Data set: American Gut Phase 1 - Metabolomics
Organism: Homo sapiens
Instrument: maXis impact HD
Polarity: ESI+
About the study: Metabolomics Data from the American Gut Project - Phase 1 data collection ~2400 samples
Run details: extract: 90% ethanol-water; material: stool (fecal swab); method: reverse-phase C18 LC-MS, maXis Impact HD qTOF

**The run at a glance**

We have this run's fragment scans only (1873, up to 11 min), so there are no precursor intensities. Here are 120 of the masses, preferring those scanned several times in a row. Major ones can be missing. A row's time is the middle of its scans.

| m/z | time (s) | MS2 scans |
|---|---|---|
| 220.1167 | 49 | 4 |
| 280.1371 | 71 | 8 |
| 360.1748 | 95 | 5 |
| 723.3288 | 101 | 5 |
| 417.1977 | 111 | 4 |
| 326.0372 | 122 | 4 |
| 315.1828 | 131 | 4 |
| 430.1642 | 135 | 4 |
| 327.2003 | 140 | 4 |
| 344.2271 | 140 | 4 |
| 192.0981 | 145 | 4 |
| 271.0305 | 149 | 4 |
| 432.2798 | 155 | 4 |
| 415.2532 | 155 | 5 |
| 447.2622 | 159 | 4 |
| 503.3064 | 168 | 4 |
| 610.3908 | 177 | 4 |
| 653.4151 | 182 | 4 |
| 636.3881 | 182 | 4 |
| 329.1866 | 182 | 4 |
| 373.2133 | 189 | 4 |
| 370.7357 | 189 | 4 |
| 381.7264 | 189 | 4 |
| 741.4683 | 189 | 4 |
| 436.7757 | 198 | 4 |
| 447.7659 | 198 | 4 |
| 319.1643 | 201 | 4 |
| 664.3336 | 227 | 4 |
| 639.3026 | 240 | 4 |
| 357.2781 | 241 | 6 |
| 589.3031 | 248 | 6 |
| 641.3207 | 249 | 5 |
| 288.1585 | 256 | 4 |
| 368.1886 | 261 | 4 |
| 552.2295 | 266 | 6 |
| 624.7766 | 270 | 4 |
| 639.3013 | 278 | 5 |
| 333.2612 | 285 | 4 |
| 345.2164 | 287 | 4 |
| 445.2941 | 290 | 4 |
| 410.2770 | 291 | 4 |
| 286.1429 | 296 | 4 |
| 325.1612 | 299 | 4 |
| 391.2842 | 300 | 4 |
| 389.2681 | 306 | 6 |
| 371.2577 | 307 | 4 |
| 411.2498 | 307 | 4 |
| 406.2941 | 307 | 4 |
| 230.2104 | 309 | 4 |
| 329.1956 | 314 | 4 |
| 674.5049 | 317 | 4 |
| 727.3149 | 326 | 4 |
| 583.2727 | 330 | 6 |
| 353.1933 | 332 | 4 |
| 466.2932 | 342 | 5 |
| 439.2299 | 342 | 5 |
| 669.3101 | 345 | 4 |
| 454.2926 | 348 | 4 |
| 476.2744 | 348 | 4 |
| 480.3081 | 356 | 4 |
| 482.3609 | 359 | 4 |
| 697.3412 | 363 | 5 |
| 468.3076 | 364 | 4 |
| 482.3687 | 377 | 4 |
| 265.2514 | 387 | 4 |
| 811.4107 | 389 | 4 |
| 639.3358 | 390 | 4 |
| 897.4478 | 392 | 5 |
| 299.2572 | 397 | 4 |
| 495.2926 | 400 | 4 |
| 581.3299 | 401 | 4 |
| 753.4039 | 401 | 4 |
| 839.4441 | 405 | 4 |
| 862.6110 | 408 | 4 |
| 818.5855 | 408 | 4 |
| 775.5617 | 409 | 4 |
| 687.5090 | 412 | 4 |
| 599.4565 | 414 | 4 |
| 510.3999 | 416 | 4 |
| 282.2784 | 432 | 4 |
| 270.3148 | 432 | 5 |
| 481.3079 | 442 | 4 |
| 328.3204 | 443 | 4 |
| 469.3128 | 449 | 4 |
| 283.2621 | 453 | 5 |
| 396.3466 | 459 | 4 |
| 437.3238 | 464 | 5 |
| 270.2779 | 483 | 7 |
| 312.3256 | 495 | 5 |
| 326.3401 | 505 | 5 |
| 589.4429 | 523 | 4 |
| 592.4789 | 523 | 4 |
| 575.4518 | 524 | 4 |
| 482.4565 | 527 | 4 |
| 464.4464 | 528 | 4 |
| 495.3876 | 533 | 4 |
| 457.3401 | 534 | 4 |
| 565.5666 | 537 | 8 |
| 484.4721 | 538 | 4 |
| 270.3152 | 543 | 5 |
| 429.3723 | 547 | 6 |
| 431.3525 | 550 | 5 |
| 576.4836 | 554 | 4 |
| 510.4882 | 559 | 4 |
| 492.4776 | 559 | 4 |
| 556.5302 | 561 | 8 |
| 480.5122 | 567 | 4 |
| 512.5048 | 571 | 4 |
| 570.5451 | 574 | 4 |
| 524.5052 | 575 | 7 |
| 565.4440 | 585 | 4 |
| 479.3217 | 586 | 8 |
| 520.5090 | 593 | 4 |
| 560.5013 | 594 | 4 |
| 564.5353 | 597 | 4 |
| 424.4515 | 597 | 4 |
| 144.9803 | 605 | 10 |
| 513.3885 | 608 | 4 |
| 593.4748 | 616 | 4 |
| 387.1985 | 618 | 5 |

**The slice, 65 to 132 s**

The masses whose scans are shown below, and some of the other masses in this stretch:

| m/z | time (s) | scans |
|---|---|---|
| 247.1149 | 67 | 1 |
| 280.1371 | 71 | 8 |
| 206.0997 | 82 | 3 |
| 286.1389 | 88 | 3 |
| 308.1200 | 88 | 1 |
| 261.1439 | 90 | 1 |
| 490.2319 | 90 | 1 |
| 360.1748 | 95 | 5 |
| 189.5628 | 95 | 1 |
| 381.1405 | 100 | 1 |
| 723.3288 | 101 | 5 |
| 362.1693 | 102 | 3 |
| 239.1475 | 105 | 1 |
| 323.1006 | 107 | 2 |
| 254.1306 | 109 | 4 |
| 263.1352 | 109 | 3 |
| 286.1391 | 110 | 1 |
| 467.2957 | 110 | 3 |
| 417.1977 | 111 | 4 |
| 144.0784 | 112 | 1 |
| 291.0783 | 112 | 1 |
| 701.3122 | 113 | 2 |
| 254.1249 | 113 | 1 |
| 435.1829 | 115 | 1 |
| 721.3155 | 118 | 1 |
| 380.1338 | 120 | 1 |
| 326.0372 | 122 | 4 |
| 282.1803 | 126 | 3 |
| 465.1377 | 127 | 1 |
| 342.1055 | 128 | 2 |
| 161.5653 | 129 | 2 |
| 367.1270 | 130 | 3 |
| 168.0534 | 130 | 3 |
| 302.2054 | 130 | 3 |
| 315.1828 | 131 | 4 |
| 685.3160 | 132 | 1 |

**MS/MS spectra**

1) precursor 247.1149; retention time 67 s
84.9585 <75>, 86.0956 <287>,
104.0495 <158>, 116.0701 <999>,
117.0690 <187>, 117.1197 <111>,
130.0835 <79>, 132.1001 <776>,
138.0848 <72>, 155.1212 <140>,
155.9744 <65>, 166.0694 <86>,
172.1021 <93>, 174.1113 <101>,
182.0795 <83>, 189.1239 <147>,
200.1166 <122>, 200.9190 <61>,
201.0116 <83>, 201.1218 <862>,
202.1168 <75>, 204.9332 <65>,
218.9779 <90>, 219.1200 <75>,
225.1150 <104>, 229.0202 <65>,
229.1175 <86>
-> Fragments with one fitting formula: 117.0690 C9H9+, 116.0701 C5H10NO2+, 104.0495 C7H6N+, 86.0956 C5H12N+. Possible markers: 86.0956 (leucine or isoleucine immonium).

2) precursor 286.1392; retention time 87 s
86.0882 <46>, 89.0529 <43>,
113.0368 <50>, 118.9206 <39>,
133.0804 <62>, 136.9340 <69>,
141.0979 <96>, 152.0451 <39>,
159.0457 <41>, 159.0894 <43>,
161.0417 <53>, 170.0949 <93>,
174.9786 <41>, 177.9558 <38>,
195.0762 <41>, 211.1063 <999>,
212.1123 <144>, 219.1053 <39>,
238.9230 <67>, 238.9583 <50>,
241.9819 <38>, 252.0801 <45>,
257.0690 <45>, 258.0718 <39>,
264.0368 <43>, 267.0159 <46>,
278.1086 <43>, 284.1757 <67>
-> C12H20N3O5+; most likely C12H19N3O5 as [M+H]+. No structure assigned. Confidence 0.93. Likely class: Carboxylic acids and derivatives. A better scan would help confirm this.
Ranked candidates for C12H19N3O5 [M+H]+:
- CC(C)CC1NC(=O)C(CC(=O)NCC(=O)O)NC1=O (in silico): 18%
- not listed: 82%

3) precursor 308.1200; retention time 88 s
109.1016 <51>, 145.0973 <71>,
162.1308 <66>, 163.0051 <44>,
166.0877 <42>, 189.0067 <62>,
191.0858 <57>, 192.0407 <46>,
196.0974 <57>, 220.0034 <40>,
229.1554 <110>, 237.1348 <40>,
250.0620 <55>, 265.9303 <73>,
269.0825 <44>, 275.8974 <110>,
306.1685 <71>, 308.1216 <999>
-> Comes out with scan 2, and together they fit one molecule, C12H19N3O5, as [M+H]+ there and [M+Na]+ here. That would make the ion C12H19N3NaO5+.

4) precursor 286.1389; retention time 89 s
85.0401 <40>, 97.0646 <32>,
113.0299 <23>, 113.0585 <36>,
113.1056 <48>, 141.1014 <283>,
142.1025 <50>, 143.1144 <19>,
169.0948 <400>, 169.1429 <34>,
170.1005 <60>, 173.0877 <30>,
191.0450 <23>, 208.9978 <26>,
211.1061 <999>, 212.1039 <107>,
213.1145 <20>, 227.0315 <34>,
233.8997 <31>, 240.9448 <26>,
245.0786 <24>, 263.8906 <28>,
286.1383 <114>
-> C12H20N3O5+; most likely C12H19N3O5 as [M+H]+. No structure assigned. Confidence 0.96. Likely class: Carboxylic acids and derivatives.
Ranked candidates for C12H19N3O5 [M+H]+:
- CC(C)CC1NC(=O)C(CC(=O)NCC(=O)O)NC1=O (in silico): 20%
- not listed: 80%

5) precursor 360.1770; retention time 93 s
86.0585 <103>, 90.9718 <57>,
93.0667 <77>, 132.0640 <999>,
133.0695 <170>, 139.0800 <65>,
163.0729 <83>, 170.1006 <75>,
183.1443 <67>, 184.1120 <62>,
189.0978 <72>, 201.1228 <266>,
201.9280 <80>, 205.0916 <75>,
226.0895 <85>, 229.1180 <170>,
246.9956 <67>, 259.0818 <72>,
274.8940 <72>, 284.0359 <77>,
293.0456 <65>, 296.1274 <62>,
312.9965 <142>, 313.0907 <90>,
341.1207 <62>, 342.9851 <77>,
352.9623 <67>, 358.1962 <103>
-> Fragments with one fitting formula: 132.0640 C5H10NO3+, 86.0585 C4H8NO+.

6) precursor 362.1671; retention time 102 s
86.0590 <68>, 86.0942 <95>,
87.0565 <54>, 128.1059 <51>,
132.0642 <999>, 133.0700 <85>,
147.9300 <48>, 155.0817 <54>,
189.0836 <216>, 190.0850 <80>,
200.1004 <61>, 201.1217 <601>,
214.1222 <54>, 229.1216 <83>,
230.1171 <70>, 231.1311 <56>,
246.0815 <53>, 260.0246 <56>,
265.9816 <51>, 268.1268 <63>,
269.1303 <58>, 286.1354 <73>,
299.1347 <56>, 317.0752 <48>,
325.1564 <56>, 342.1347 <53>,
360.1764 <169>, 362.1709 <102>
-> Fragments with one fitting formula: 132.0642 C5H10NO3+, 86.0590 C4H8NO+.

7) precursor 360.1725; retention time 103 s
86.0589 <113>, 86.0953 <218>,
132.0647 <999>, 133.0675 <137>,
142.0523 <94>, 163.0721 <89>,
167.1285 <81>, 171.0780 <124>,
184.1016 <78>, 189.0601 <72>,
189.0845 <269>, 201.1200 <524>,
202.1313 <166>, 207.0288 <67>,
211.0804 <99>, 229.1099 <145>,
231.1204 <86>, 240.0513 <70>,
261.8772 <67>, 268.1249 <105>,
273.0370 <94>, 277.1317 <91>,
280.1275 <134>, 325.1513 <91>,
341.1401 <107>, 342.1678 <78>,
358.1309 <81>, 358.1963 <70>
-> Fragments with one fitting formula: 132.0647 C5H10NO3+, 86.0953 C5H12N+, 86.0589 C4H8NO+. Possible markers: 86.0953 (leucine or isoleucine immonium).

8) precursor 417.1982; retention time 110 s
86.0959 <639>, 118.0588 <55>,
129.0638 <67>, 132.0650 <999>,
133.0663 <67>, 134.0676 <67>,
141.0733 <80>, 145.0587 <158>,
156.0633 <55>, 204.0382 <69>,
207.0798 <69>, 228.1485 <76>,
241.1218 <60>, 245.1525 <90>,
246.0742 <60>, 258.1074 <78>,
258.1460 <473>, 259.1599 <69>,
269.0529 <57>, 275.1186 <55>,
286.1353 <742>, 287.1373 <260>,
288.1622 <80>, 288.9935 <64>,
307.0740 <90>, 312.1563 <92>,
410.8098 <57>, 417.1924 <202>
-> C17H29N4O8+; most likely C17H28N4O8 as [M+H]+. No structure assigned. Confidence 0.92.
Ranked candidates for C17H28N4O8 [M+H]+:
- CCC(C)C(NC(=O)C(CC(=O)O)NC(=O)CN)C(=O)N1CC(O)CC1C(=O)O (in silico): 7%
- CC(C)CC(NC(=O)CNC(=O)C(N)CC(=O)O)C(=O)N1CC(O)CC1C(=O)O (in silico): 7%
- CCC(C)C(NC(=O)CNC(=O)C(N)CC(=O)O)C(=O)N1CC(O)CC1C(=O)O (in silico): 4%
- not listed: 82%

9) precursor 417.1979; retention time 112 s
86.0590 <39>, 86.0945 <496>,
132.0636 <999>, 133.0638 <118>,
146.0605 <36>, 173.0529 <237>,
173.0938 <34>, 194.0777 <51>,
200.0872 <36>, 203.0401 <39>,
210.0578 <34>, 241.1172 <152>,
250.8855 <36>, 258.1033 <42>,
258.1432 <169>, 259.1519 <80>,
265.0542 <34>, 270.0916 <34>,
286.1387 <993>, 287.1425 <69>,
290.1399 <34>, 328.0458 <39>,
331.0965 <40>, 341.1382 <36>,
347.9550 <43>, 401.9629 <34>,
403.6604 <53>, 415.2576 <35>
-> C17H29N4O8+; most likely C17H28N4O8 as [M+H]+. No structure assigned. Confidence 0.95. Likely class: Carboxylic acids and derivatives.
Ranked candidates for C17H28N4O8 [M+H]+:
- CCC(C)C(NC(=O)C(CC(=O)O)NC(=O)CN)C(=O)N1CC(O)CC1C(=O)O (in silico): 7%
- CC(C)CC(NC(=O)CNC(=O)C(N)CC(=O)O)C(=O)N1CC(O)CC1C(=O)O (in silico): 7%
- CCC(C)C(NC(=O)CNC(=O)C(N)CC(=O)O)C(=O)N1CC(O)CC1C(=O)O (in silico): 4%
- not listed: 82%

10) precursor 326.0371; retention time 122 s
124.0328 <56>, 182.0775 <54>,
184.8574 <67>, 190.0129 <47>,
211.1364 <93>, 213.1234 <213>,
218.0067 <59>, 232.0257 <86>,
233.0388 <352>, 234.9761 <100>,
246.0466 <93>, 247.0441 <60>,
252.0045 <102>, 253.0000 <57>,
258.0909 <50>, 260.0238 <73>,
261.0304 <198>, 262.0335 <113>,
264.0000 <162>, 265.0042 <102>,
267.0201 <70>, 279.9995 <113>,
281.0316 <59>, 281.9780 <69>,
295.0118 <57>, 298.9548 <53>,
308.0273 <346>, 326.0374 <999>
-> Ion formula probably C11H12N5O3S2+.

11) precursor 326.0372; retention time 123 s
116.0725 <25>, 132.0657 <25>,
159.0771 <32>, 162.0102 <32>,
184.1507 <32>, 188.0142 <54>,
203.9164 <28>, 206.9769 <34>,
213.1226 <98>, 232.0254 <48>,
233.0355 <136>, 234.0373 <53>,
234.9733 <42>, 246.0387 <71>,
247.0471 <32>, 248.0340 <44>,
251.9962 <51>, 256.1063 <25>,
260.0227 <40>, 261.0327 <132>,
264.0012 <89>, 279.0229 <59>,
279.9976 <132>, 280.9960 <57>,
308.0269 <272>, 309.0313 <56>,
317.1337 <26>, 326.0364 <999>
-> Ion formula probably C11H12N5O3S2+.

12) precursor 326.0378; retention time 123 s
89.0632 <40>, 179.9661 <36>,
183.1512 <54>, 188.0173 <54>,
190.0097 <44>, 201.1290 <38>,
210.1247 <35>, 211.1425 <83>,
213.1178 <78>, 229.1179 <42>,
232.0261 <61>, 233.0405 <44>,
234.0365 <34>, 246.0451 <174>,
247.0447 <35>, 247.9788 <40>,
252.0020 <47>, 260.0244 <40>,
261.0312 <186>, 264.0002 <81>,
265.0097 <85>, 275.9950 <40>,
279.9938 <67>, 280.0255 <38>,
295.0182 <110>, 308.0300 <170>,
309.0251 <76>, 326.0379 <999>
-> Neutral losses: C2H6O to 279.9938.

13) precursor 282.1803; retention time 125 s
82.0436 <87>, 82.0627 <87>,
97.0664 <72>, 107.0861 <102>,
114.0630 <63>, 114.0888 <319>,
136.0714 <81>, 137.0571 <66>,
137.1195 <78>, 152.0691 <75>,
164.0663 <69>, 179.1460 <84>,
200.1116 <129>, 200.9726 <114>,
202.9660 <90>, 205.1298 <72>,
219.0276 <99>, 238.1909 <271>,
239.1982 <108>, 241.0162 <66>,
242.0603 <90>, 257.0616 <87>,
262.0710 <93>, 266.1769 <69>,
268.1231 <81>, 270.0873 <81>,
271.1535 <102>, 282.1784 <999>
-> Ion formula probably C14H24N3O3+. This ion alone may not settle the call.

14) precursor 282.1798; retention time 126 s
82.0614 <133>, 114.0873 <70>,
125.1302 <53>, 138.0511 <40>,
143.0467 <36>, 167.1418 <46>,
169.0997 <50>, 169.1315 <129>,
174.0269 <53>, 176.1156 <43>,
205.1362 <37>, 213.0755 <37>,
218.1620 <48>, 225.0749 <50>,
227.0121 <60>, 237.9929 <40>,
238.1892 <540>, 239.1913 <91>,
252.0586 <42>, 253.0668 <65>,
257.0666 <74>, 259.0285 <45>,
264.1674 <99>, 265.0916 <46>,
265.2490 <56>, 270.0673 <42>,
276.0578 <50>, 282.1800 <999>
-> Tentative formulas, best first: C14H24N3O3+ 0.53. If right, neutral C14H23N3O3, [M+H]+. Neutral losses: H2O to 264.1674, CO2 to 238.1892. Fragments with one fitting formula: 125.1302 C9H17+.

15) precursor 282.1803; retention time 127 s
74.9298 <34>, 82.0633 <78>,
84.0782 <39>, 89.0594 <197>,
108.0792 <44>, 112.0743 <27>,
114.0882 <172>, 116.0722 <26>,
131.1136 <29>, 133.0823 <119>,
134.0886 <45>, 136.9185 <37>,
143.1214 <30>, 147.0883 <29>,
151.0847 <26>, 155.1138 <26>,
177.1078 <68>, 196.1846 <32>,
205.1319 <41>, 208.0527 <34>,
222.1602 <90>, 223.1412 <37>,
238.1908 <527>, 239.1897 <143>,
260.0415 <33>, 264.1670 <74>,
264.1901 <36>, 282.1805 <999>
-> Neutral losses: H2O to 264.1670. Fragments with one fitting formula: 89.0594 C4H9O2+. Possible markers: 89.0594 (polyethylene glycol unit).

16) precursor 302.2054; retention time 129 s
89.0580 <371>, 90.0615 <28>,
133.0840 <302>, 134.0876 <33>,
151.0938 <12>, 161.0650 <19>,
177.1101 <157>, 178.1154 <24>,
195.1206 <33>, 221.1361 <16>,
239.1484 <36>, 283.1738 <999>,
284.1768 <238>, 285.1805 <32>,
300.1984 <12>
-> Likely magnesium adduct ion: MgC16H31O2Na+. Confidence 0.53.

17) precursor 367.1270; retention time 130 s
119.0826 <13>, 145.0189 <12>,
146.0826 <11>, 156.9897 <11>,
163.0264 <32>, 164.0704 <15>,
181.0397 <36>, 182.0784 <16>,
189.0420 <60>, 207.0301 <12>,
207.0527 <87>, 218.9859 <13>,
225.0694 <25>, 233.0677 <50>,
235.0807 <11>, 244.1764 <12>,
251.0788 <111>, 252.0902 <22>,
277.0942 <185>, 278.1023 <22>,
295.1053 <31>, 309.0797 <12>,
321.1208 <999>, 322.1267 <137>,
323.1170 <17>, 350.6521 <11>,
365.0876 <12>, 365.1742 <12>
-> Ion formula probably C18H18F3N2O3+. A better scan would help confirm this.

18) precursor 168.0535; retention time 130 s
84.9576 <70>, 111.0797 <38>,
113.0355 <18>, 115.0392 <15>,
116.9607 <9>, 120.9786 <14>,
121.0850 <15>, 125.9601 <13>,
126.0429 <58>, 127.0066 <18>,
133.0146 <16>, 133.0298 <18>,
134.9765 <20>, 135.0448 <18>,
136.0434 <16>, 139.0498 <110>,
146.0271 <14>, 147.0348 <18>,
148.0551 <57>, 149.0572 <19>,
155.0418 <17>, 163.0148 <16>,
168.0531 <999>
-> Neutral losses: H2O + NH3 to 133.0146, C2H2O to 126.0429. Fragments with one fitting formula: 121.0850 C5H13O3+.

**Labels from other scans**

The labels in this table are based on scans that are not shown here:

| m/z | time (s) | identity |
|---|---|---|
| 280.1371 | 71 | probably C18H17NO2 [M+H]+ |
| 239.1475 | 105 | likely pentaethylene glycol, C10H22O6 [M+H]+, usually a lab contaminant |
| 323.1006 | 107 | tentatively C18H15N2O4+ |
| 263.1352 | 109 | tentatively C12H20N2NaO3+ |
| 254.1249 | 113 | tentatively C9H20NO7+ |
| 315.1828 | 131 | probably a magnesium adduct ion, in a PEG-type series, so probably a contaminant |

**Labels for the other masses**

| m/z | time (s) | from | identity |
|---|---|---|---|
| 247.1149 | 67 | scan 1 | unassigned |
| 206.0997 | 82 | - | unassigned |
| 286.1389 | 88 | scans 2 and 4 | probably C12H19N3O5 [M+H]+ |
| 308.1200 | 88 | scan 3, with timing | probably [M+Na]+ of the molecule that gives 286.1389 (C12H19N3O5) |
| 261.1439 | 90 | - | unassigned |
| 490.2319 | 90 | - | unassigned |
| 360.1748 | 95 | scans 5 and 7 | unassigned |
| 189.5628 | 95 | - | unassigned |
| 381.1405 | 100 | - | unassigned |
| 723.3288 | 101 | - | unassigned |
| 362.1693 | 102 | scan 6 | unassigned |
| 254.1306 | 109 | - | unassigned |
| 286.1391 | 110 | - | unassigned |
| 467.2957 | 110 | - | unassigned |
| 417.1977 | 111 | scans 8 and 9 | probably C17H28N4O8 [M+H]+ |
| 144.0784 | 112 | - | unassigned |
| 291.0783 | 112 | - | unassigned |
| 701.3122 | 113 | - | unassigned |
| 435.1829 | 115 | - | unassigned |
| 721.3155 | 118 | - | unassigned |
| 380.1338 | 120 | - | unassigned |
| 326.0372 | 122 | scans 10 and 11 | tentatively C11H12N5O3S2+ |
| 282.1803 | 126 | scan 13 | tentatively C14H24N3O3+ |
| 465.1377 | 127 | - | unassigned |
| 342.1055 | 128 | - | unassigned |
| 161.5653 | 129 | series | probably a PEG-type polymer or detergent, one of a series with steps of C2H4O |
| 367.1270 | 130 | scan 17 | tentatively C18H18F3N2O3+ |
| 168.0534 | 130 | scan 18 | unassigned |
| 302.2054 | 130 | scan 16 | probably a magnesium adduct ion |
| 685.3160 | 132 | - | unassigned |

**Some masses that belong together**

- At 88 s, 2 masses probably come from one molecule, C12H19N3O5: 286.1389 [M+H]+ and 308.1200 [M+Na]+.